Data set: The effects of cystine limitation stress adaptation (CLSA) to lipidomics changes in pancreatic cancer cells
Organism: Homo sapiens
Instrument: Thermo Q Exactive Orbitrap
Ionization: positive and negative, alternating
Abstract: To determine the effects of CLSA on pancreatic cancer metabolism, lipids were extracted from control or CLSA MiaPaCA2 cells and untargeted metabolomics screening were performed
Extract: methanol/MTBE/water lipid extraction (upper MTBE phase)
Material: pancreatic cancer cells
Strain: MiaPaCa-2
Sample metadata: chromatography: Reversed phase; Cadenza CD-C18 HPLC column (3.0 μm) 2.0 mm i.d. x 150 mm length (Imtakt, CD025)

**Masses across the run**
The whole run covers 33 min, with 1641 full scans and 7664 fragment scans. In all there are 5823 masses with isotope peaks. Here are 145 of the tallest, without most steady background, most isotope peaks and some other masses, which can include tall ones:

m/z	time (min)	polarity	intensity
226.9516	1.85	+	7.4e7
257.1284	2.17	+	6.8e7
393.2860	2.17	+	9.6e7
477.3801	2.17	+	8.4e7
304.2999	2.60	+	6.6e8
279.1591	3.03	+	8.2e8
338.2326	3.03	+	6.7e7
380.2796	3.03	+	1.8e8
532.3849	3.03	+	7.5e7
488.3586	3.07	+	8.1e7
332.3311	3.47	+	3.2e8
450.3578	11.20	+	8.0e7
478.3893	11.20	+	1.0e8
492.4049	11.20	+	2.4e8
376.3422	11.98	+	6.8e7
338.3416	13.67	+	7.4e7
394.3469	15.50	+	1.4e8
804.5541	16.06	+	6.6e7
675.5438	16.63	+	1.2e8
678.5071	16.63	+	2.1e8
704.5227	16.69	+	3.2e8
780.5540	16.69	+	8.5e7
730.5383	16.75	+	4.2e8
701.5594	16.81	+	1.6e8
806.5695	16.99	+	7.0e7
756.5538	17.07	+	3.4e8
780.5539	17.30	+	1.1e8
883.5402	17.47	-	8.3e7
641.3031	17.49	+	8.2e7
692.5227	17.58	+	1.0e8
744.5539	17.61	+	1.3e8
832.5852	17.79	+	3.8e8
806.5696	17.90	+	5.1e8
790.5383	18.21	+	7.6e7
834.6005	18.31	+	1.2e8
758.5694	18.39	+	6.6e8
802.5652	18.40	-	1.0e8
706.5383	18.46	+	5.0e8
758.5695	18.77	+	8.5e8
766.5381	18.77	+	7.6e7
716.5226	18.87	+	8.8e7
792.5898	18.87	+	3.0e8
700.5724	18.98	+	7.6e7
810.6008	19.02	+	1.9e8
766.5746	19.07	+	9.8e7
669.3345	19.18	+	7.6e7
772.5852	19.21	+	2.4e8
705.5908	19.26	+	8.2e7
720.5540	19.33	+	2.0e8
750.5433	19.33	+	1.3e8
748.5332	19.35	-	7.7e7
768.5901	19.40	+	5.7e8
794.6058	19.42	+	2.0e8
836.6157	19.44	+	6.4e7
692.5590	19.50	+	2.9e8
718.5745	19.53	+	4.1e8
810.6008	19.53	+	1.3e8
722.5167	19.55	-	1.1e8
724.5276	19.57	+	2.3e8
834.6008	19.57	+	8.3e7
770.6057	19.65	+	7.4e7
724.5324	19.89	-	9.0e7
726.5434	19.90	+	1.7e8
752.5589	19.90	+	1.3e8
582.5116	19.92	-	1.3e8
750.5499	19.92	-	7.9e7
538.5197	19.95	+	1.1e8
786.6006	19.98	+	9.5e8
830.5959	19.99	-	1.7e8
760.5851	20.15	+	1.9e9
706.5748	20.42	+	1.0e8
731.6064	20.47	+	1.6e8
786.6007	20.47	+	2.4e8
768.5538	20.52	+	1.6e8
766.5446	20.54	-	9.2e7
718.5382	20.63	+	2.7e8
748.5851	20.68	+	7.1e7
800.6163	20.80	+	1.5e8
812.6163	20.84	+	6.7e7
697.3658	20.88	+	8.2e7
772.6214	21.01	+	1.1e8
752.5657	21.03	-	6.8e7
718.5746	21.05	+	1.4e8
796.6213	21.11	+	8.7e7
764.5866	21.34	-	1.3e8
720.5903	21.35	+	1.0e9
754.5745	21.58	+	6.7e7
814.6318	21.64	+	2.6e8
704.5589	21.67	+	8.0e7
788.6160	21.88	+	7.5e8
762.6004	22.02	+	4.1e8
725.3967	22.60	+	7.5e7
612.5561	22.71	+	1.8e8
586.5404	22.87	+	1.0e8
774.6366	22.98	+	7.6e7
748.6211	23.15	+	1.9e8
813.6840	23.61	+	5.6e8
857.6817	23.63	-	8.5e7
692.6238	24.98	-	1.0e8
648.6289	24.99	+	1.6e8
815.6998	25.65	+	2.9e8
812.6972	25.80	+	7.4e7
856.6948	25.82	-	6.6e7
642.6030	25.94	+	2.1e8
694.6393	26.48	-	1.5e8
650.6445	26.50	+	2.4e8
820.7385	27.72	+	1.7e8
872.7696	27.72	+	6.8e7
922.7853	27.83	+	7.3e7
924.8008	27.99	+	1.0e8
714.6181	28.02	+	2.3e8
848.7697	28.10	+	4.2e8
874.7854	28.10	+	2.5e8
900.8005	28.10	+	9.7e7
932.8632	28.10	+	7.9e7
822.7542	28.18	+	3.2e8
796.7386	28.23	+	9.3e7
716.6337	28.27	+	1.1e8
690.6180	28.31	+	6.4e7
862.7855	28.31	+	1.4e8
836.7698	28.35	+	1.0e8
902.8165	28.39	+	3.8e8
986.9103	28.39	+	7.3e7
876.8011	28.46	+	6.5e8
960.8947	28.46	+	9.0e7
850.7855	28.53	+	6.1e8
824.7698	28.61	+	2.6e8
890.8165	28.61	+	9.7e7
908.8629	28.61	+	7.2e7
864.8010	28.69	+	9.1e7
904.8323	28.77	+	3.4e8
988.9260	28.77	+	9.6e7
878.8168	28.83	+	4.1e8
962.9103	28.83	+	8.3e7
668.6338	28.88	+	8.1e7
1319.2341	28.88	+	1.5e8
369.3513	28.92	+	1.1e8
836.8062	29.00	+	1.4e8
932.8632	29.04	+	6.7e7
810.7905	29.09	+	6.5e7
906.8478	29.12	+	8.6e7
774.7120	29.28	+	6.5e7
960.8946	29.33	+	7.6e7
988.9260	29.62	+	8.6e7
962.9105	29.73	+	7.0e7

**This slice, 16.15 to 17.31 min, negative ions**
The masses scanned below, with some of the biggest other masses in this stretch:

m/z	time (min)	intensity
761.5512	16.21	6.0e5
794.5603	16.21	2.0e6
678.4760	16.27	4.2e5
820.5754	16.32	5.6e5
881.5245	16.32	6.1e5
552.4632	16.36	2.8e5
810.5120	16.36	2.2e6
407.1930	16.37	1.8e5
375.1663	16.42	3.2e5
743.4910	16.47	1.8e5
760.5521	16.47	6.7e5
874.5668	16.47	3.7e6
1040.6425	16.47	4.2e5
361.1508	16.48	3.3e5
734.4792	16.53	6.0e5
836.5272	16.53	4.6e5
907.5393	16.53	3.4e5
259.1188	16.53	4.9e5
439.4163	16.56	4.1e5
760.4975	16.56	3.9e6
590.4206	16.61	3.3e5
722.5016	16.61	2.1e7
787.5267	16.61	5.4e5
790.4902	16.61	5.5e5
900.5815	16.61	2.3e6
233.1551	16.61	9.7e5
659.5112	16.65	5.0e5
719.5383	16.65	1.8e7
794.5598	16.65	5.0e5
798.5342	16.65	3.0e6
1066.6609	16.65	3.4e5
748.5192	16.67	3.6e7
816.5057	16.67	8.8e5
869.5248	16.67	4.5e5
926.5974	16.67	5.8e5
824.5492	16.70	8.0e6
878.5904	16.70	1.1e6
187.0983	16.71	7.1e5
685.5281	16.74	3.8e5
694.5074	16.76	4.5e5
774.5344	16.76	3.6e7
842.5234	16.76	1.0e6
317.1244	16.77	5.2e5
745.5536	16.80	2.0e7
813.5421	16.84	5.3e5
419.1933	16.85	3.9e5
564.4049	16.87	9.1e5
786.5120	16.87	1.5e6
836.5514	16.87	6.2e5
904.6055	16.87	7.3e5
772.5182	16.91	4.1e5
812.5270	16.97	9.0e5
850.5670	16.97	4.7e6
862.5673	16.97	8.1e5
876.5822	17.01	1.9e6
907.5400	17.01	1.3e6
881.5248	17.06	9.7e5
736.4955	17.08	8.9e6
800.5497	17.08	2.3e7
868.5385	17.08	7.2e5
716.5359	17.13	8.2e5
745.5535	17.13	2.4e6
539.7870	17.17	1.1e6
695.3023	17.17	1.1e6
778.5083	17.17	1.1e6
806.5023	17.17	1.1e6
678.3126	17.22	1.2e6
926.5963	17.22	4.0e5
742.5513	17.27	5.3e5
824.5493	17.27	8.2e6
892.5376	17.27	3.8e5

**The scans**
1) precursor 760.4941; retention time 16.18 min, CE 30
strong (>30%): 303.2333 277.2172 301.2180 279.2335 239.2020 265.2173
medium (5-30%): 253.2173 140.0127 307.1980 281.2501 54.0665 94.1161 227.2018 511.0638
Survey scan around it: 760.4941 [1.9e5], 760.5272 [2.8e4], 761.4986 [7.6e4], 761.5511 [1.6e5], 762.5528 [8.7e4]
Fragments are those of a phosphatidylethanolamine. Mass fits PE 38:7, C43H72NO8P, as [M-H]-. Only the total of carbons and double bonds is known.
Assigned peaks: 303.2333 C20H31O2-; 301.2180 C20H29O2-; 281.2501 C18H33O2-; 279.2335 C18H31O2-; 277.2172 C18H29O2-; 265.2173 C17H29O2-; 253.2173 C16H29O2-; 239.2020 C15H27O2-; 227.2018 C14H27O2-; 140.0127 C2H7NO4P-

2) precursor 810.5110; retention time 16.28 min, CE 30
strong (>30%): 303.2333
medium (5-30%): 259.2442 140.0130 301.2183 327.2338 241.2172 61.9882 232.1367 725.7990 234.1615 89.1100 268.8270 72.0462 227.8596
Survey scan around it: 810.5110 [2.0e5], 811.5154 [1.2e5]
Fragments are those of a phosphatidylethanolamine. Mass fits PE 20:4_22:6, C47H74NO8P, as [M-H]-. Chain lengths come from the fragments; sn-positions and double-bond positions are open.
Assigned peaks: 327.2338 C22H31O2-; 303.2333 C20H31O2-; 301.2183 C20H29O2-; 259.2442 C19H31-; 241.2172 C15H29O2-; 72.0462 C3H6NO-

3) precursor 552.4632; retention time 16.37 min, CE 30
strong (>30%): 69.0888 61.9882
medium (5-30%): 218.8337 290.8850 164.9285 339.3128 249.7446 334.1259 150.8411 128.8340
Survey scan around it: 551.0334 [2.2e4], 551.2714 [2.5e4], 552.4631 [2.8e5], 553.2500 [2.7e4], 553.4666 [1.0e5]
Ion formula probably C33H62NO5-. Much of the strong signal is not assigned to this ion.

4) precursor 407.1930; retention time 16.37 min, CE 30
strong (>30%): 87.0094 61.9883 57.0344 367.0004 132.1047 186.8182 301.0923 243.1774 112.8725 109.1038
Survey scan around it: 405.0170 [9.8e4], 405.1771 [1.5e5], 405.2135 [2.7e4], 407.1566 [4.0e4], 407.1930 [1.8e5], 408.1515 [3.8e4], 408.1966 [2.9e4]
Ion formula probably C18H31O10-. Much of the strong signal is not assigned to this ion.

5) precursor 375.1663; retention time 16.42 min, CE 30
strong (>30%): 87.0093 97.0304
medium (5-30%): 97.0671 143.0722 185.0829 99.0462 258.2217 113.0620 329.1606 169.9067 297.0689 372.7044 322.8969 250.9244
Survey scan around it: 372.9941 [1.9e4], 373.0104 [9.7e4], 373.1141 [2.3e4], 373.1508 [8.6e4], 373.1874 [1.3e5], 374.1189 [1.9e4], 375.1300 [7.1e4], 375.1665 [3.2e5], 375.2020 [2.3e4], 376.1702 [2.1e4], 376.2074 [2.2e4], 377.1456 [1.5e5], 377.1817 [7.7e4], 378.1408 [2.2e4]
Ion formula probably C17H27O9-.
Assigned peaks: 329.1606 C16H25O7-; 185.0829 C9H13O4-; 143.0722 C7H11O3-; 99.0462 C5H7O2-; 97.0304 C5H5O2-; 87.0093 C3H3O3-

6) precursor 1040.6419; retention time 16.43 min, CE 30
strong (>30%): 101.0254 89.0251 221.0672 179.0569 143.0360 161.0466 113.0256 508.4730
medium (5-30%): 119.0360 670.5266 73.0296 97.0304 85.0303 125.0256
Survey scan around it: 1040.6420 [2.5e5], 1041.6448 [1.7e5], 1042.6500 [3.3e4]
Likely formula C50H93NO18 ([M+HCOO]-, ion C51H94NO20-). This scan alone may not settle the call.
Assigned peaks: 670.5266 C38H72NO8-; 508.4730 C32H62NO3-; 221.0672 C8H13O7-; 179.0569 C6H11O6-; 161.0466 C6H9O5-; 143.0360 C6H7O4-; 119.0360 C4H7O4-; 101.0254 C4H5O3-; 97.0304 C5H5O2-; 89.0251 C3H5O3-; 85.0303 C4H5O2-; 73.0296 C3H5O2-
Candidates for C50H93NO18 [M+HCOO]-, with the chance of each: 0.17 CCCCCCCCCCCCCC=CC(O)C(COC1OC(CO)C(OC2OC(CO)C(OC3OC(CO)C(O)C(O)C3O)C(O)C2O)C(O)C1O)NC(=O)CCCCCCCCCCCCC; 0.03 CCCCCCCCCCCCC=CC(O)C(COC1OC(CO)C(OC2OC(CO)C(OC3OC(CO)C(O)C(O)C3O)C(O)C2O)C(O)C1O)NC(=O)CCCCCCCCCCCCCC; 0.03 CCCCCCCCCCCC=CC(O)C(COC1OC(CO)C(OC2OC(CO)C(OC3OC(CO)C(O)C(O)C3O)C(O)C2O)C(O)C1O)NC(=O)CCCCCCCCCCCCCCC; 0.03 CCCCCCCCCCCCCCCCC=CC(O)C(COC1OC(CO)C(OC2OC(CO)C(OC3OC(CO)C(O)C(O)C3O)C(O)C2O)C(O)C1O)NC(=O)CCCCCCCCCC; 0.74 something else

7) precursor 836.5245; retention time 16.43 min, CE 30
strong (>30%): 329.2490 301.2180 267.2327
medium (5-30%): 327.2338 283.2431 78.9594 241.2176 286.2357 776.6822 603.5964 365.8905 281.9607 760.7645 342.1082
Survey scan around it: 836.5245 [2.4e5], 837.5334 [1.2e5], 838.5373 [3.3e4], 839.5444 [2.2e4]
Lipid: PE 22:5_22:6 (C49H76NO8P, [M-H]-). Chain lengths come from the fragments; sn-positions and double-bond positions are open.
Assigned peaks: 329.2490 C22H33O2-; 327.2338 C22H31O2-; 301.2180 C20H29O2-; 283.2431 C21H31-; 267.2327 C17H31O2-; 241.2176 C15H29O2-; 78.9594 O3P-

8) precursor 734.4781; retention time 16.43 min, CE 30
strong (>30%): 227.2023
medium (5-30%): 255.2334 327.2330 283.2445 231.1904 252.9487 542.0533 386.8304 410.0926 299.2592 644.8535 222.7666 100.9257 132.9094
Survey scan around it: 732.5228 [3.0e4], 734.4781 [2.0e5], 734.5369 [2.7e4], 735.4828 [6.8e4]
[M-H]- of PE 36:6, C41H70NO8P.
Assigned peaks: 327.2330 C22H31O2-; 299.2592 C18H35O3-; 283.2445 C21H31-; 255.2334 C16H31O2-; 227.2023 C14H27O2-

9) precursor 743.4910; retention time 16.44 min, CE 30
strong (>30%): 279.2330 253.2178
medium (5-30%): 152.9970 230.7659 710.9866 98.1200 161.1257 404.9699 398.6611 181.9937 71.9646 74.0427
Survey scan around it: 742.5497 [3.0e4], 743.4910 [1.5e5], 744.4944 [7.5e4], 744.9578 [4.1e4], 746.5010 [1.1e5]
phosphatidylglycerol (or its isomer BMP); PG 16:1_18:2; C40H73O10P; [M-H]-.
Assigned peaks: 279.2330 C18H31O2-; 253.2178 C16H29O2-

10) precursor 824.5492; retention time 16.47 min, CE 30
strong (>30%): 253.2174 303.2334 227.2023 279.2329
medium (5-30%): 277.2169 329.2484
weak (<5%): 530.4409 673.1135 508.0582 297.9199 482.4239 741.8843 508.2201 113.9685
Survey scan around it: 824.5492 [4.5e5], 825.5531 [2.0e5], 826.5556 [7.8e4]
Likely formula C44H78NO8P ([M+HCOO]-, ion C45H79NO10P-).
Assigned peaks: 530.4409 C30H60NO6-; 329.2484 C22H33O2-; 303.2334 C20H31O2-; 279.2329 C18H31O2-; 277.2169 C18H29O2-; 253.2174 C16H29O2-; 227.2023 C14H27O2-

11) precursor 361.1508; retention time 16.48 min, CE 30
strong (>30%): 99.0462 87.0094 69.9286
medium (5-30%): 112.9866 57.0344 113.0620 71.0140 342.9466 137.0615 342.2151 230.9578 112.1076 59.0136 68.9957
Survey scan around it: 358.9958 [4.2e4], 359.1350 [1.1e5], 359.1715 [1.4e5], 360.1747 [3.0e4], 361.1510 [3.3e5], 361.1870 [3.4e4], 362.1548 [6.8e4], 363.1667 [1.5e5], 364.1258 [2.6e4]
Low-mass fragments fit 137.0615 C8H9O2-, 87.0094 C3H3O3-, 71.0140 C3H3O2-, 59.0136 C2H3O2-, 57.0344 C3H5O-.

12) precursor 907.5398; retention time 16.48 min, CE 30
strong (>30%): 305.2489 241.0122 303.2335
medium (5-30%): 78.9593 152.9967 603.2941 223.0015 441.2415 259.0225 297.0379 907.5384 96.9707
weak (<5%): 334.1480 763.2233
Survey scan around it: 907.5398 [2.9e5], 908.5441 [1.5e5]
phosphatidylinositol; PI 20:3_20:4; C49H81O13P; [M-H]-.
Assigned peaks: 907.5384 C49H80O13P- (precursor); 603.2941 C29H48O11P-; 441.2415 C23H38O6P-; 305.2489 C20H33O2-; 303.2335 C20H31O2-; 297.0379 C9H14O9P-; 259.0225 C6H12O9P-; 241.0122 C6H10O8P-; 223.0015 C6H8O7P-; 152.9967 C3H6O5P-; 96.9707 H2O4P-; 78.9593 O3P-

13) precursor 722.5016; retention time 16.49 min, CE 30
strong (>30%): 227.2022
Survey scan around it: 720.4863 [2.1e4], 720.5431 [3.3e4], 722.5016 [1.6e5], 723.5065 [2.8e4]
Probably PC 28:0, C36H72NO8P, as [M+HCOO]-. This scan alone may not settle the call.
Assigned peaks: 227.2022 C14H27O2-

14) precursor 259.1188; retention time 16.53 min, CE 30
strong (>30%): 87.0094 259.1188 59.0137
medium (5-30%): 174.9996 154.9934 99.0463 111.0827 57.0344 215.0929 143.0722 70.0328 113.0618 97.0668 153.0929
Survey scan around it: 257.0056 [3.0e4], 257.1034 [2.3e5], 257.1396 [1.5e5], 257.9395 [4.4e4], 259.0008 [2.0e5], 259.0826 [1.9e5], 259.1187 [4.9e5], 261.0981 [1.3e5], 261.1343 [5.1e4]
Ion formula probably C12H19O6-.
Assigned peaks: 259.1188 C12H19O6- (precursor); 215.0929 C10H15O5-; 153.0929 C9H13O2-; 143.0722 C7H11O3-; 113.0618 C6H9O2-; 97.0668 C6H9O-; 87.0094 C3H3O3-; 59.0137 C2H3O2-; 57.0344 C3H5O-

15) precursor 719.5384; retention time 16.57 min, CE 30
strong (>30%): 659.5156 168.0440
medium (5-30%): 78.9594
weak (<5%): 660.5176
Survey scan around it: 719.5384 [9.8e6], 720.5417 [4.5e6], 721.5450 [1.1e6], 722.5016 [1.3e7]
sphingomyelin; SM 32:1;O2; C37H75N2O6P; [M+HCOO]-.
Assigned peaks: 659.5156 C36H72N2O6P-; 168.0440 C4H11NO4P-; 78.9594 O3P-

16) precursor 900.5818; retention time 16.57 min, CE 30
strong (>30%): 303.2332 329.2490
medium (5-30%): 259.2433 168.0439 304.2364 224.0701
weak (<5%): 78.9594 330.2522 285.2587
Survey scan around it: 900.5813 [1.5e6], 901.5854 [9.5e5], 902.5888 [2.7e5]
Likely formula C50H82NO8P ([M+HCOO]-, ion C51H83NO10P-).
Assigned peaks: 329.2490 C22H33O2-; 303.2332 C20H31O2-; 259.2433 C19H31-; 224.0701 C7H15NO5P-; 168.0439 C4H11NO4P-; 78.9594 O3P-

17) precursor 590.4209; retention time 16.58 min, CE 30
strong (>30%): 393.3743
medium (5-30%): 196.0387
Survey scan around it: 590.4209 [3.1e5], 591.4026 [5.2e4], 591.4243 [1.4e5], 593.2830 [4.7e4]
A weak lead: LPE 26:1, C31H62NO7P, [M-H]-. This scan alone may not settle the call.
Assigned peaks: 393.3743 C26H49O2-; 196.0387 C5H11NO5P-

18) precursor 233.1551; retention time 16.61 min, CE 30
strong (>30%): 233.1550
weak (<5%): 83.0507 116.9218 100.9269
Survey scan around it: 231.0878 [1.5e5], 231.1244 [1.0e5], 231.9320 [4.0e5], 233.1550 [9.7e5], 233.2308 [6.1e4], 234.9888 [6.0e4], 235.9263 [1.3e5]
Composition C15H21O2-; not identified further.
Assigned peaks: 233.1550 C15H21O2- (precursor); 83.0507 C5H7O-

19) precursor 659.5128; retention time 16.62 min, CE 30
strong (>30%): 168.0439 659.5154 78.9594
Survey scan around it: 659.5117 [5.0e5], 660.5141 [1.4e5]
Likely formula C36H73N2O6P ([M-H]-, ion C36H72N2O6P-).
Assigned peaks: 659.5154 C36H72N2O6P- (precursor); 168.0439 C4H11NO4P-; 78.9594 O3P-

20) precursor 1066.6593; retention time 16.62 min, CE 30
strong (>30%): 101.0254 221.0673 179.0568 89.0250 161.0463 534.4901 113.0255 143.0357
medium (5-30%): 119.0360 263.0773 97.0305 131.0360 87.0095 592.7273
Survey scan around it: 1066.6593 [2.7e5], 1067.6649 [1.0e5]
Low-mass fragments fit 89.0250 C3H5O3-, 87.0095 C3H3O3-. Commonly read as 89.0250 (lactate), though other structures fit.

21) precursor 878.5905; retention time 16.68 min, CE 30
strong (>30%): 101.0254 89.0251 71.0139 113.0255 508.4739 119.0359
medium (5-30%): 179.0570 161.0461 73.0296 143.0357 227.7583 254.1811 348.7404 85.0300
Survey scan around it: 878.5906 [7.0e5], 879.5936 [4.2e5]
Low-mass fragments fit 89.0251 C3H5O3-, 85.0300 C4H5O2-, 73.0296 C3H5O2-, 71.0139 C3H3O2-. Commonly read as 89.0251 (lactate), though other structures fit.

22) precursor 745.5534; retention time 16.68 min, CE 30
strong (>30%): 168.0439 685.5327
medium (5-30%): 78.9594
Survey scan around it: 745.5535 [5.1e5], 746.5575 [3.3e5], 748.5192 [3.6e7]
SM 34:2;O2, C39H77N2O6P, [M+HCOO]-; sphingomyelin by its class-specific fragments.
Assigned peaks: 685.5327 C38H74N2O6P-; 168.0439 C4H11NO4P-; 78.9594 O3P-

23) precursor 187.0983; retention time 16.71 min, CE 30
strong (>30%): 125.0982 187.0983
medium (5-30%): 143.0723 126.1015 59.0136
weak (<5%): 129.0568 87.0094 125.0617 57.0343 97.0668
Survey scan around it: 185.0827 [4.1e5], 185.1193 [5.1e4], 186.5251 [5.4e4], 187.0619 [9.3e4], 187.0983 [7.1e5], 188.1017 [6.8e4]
Likely formula C9H16O4 ([M-H]-, ion C9H15O4-).
Assigned peaks: 187.0983 C9H15O4- (precursor); 143.0723 C7H11O3-; 129.0568 C6H9O3-; 125.0982 C8H13O-; 87.0094 C3H3O3-; 59.0136 C2H3O2-
Candidates for C9H16O4 [M-H]-, with the chance of each: 0.17 Azelaic acid, O=C(O)CCCCCCCC(=O)O; 0.04 Aspinonene, CC(O)C=CC(O)(CO)C1OC1C; 0.79 something else

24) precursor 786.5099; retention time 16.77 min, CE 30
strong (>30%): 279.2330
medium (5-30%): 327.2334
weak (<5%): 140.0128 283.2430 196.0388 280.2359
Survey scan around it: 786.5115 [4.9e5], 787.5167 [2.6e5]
PE 18:2_22:6, C45H74NO8P, [M-H]-; phosphatidylethanolamine by its class-specific fragments. Double-bond positions are not determined.
Assigned peaks: 327.2334 C22H31O2-; 283.2430 C21H31-; 279.2330 C18H31O2-; 196.0388 C5H11NO5P-; 140.0128 C2H7NO4P-

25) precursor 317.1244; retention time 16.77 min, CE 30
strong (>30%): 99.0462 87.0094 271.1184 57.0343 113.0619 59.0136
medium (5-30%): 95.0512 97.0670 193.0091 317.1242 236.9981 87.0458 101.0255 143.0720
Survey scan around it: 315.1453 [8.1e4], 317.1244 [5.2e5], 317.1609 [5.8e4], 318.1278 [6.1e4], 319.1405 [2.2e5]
Ion formula probably C14H21O8-. Another ion of the same compound would help confirm this.
Assigned peaks: 317.1242 C14H21O8- (precursor); 271.1184 C13H19O6-; 143.0720 C7H11O3-; 113.0619 C6H9O2-; 101.0255 C4H5O3-; 99.0462 C5H7O2-; 95.0512 C6H7O-; 87.0458 C4H7O2-; 87.0094 C3H3O3-; 59.0136 C2H3O2-; 57.0343 C3H5O-

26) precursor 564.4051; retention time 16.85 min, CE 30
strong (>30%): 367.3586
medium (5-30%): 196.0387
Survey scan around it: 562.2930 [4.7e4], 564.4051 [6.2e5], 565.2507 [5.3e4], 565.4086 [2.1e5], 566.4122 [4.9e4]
Lipid: LPE 24:0 (C29H60NO7P, [M-H]-). The spectrum gives chain length, not branching or attachment site.
Assigned peaks: 367.3586 C24H47O2-; 196.0387 C5H11NO5P-

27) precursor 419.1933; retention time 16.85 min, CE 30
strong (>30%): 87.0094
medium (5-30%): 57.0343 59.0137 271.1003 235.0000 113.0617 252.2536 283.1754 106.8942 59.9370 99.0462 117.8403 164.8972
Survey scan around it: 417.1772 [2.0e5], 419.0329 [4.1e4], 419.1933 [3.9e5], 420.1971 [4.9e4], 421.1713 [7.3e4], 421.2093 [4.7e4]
Ion formula probably C19H31O10-.
Assigned peaks: 283.1754 C12H27O7-; 113.0617 C6H9O2-; 99.0462 C5H7O2-; 87.0094 C3H3O3-; 59.0137 C2H3O2-; 57.0343 C3H5O-

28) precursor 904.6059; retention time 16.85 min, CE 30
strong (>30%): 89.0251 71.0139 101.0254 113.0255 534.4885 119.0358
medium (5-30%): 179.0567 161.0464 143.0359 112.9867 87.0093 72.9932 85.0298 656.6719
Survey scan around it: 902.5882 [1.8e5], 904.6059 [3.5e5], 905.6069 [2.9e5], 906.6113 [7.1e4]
Low-mass fragments fit 89.0251 C3H5O3-, 87.0093 C3H3O3-, 85.0298 C4H5O2-, 72.9932 C2HO3-, 71.0139 C3H3O2-. Commonly read as 89.0251 (lactate), though other structures fit.

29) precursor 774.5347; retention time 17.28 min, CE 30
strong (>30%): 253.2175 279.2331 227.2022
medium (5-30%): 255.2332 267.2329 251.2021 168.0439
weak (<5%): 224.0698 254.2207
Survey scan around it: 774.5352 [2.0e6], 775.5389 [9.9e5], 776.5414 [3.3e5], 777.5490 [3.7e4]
[M+HCOO]- of PC 32:2, C40H76NO8P.
Assigned peaks: 279.2331 C18H31O2-; 267.2329 C17H31O2-; 255.2332 C16H31O2-; 253.2175 C16H29O2-; 251.2021 C16H27O2-; 227.2022 C14H27O2-; 224.0698 C7H15NO5P-; 168.0439 C4H11NO4P-

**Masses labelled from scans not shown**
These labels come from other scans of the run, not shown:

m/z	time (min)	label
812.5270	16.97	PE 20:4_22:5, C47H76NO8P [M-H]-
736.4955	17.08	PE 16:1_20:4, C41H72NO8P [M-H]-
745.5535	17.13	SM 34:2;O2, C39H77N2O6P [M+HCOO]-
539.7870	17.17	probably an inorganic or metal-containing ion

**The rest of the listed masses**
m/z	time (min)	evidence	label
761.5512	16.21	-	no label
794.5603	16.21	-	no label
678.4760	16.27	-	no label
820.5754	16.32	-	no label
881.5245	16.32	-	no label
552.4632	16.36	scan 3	tentatively C33H62NO5- (the spectrum may be mixed)
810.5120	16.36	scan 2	PE 20:4_22:6, C47H74NO8P [M-H]-
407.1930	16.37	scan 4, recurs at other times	tentatively C18H31O10- (the spectrum may be mixed) (perhaps background, or a peak's tail)
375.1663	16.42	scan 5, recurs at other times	tentatively C17H27O9- (perhaps background, or a peak's tail)
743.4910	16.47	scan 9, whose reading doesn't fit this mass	no label
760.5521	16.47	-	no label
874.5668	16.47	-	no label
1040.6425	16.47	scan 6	probably C50H93NO18 [M+HCOO]-
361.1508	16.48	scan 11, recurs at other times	no label (perhaps background, or a peak's tail)
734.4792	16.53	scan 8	PE 36:6, C41H70NO8P [M-H]-
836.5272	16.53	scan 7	PE 22:5_22:6, C49H76NO8P [M-H]-
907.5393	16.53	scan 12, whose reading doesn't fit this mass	no label
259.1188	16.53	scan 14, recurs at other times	tentatively C12H19O6- (perhaps background, or a peak's tail)
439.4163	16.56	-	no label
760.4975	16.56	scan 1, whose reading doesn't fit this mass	no label
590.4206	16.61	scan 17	tentatively LPE 26:1, C31H62NO7P [M-H]-
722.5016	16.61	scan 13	likely PC 28:0, C36H72NO8P [M+HCOO]-
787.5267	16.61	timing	probably [M+HCOO+HCOONa]- of the molecule that gives 719.5383 (SM 32:1;O2)
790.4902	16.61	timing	probably [M+HCOO+HCOONa]- of the molecule that gives 722.5016 (likely PC 28:0)
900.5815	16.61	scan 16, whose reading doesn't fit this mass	no label
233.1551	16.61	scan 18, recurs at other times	C15H21O2- (perhaps background, or a peak's tail)
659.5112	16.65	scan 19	probably C36H73N2O6P [M-H]-
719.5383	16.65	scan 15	SM 32:1;O2, C37H75N2O6P [M+HCOO]-
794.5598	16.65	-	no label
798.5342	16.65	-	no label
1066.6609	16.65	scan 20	no label
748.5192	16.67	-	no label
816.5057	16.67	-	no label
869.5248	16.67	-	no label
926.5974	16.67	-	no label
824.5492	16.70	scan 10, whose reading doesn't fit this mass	no label
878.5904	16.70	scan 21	no label
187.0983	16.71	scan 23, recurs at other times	probably C9H16O4 [M-H]- (perhaps background, or a peak's tail)
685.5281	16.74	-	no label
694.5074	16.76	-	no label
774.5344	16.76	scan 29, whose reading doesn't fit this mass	no label
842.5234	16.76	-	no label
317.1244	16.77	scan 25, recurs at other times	tentatively C14H21O8- (perhaps background, or a peak's tail)
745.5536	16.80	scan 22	SM 34:2;O2, C39H77N2O6P [M+HCOO]-
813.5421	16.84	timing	probably [M+HCOO+HCOONa]- of the molecule that gives 745.5536 (SM 34:2;O2)
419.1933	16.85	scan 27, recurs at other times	tentatively C19H31O10- (perhaps background, or a peak's tail)
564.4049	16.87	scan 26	LPE 24:0, C29H60NO7P [M-H]-
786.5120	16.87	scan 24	PE 18:2_22:6, C45H74NO8P [M-H]-
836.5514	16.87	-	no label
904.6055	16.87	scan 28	no label
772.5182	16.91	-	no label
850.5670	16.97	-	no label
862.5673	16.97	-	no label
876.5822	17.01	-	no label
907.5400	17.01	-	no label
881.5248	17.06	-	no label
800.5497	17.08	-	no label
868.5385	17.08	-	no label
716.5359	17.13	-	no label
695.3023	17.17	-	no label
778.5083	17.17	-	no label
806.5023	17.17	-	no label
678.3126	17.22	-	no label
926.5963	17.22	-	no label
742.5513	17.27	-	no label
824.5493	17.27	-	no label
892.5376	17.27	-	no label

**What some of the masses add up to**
- At 16.61 min, 2 masses probably come from one molecule, likely PC 28:0 (C36H72NO8P): 722.5016 [M+HCOO]- and 790.4902 [M+HCOO+HCOONa]-.
- At 16.65 min, 2 masses probably come from one molecule, SM 32:1;O2 (C37H75N2O6P): 719.5383 [M+HCOO]- and 787.5267 [M+HCOO+HCOONa]-.
- At 16.80 min, 2 masses probably come from one molecule, SM 34:2;O2 (C39H77N2O6P): 745.5536 [M+HCOO]- and 813.5421 [M+HCOO+HCOONa]-.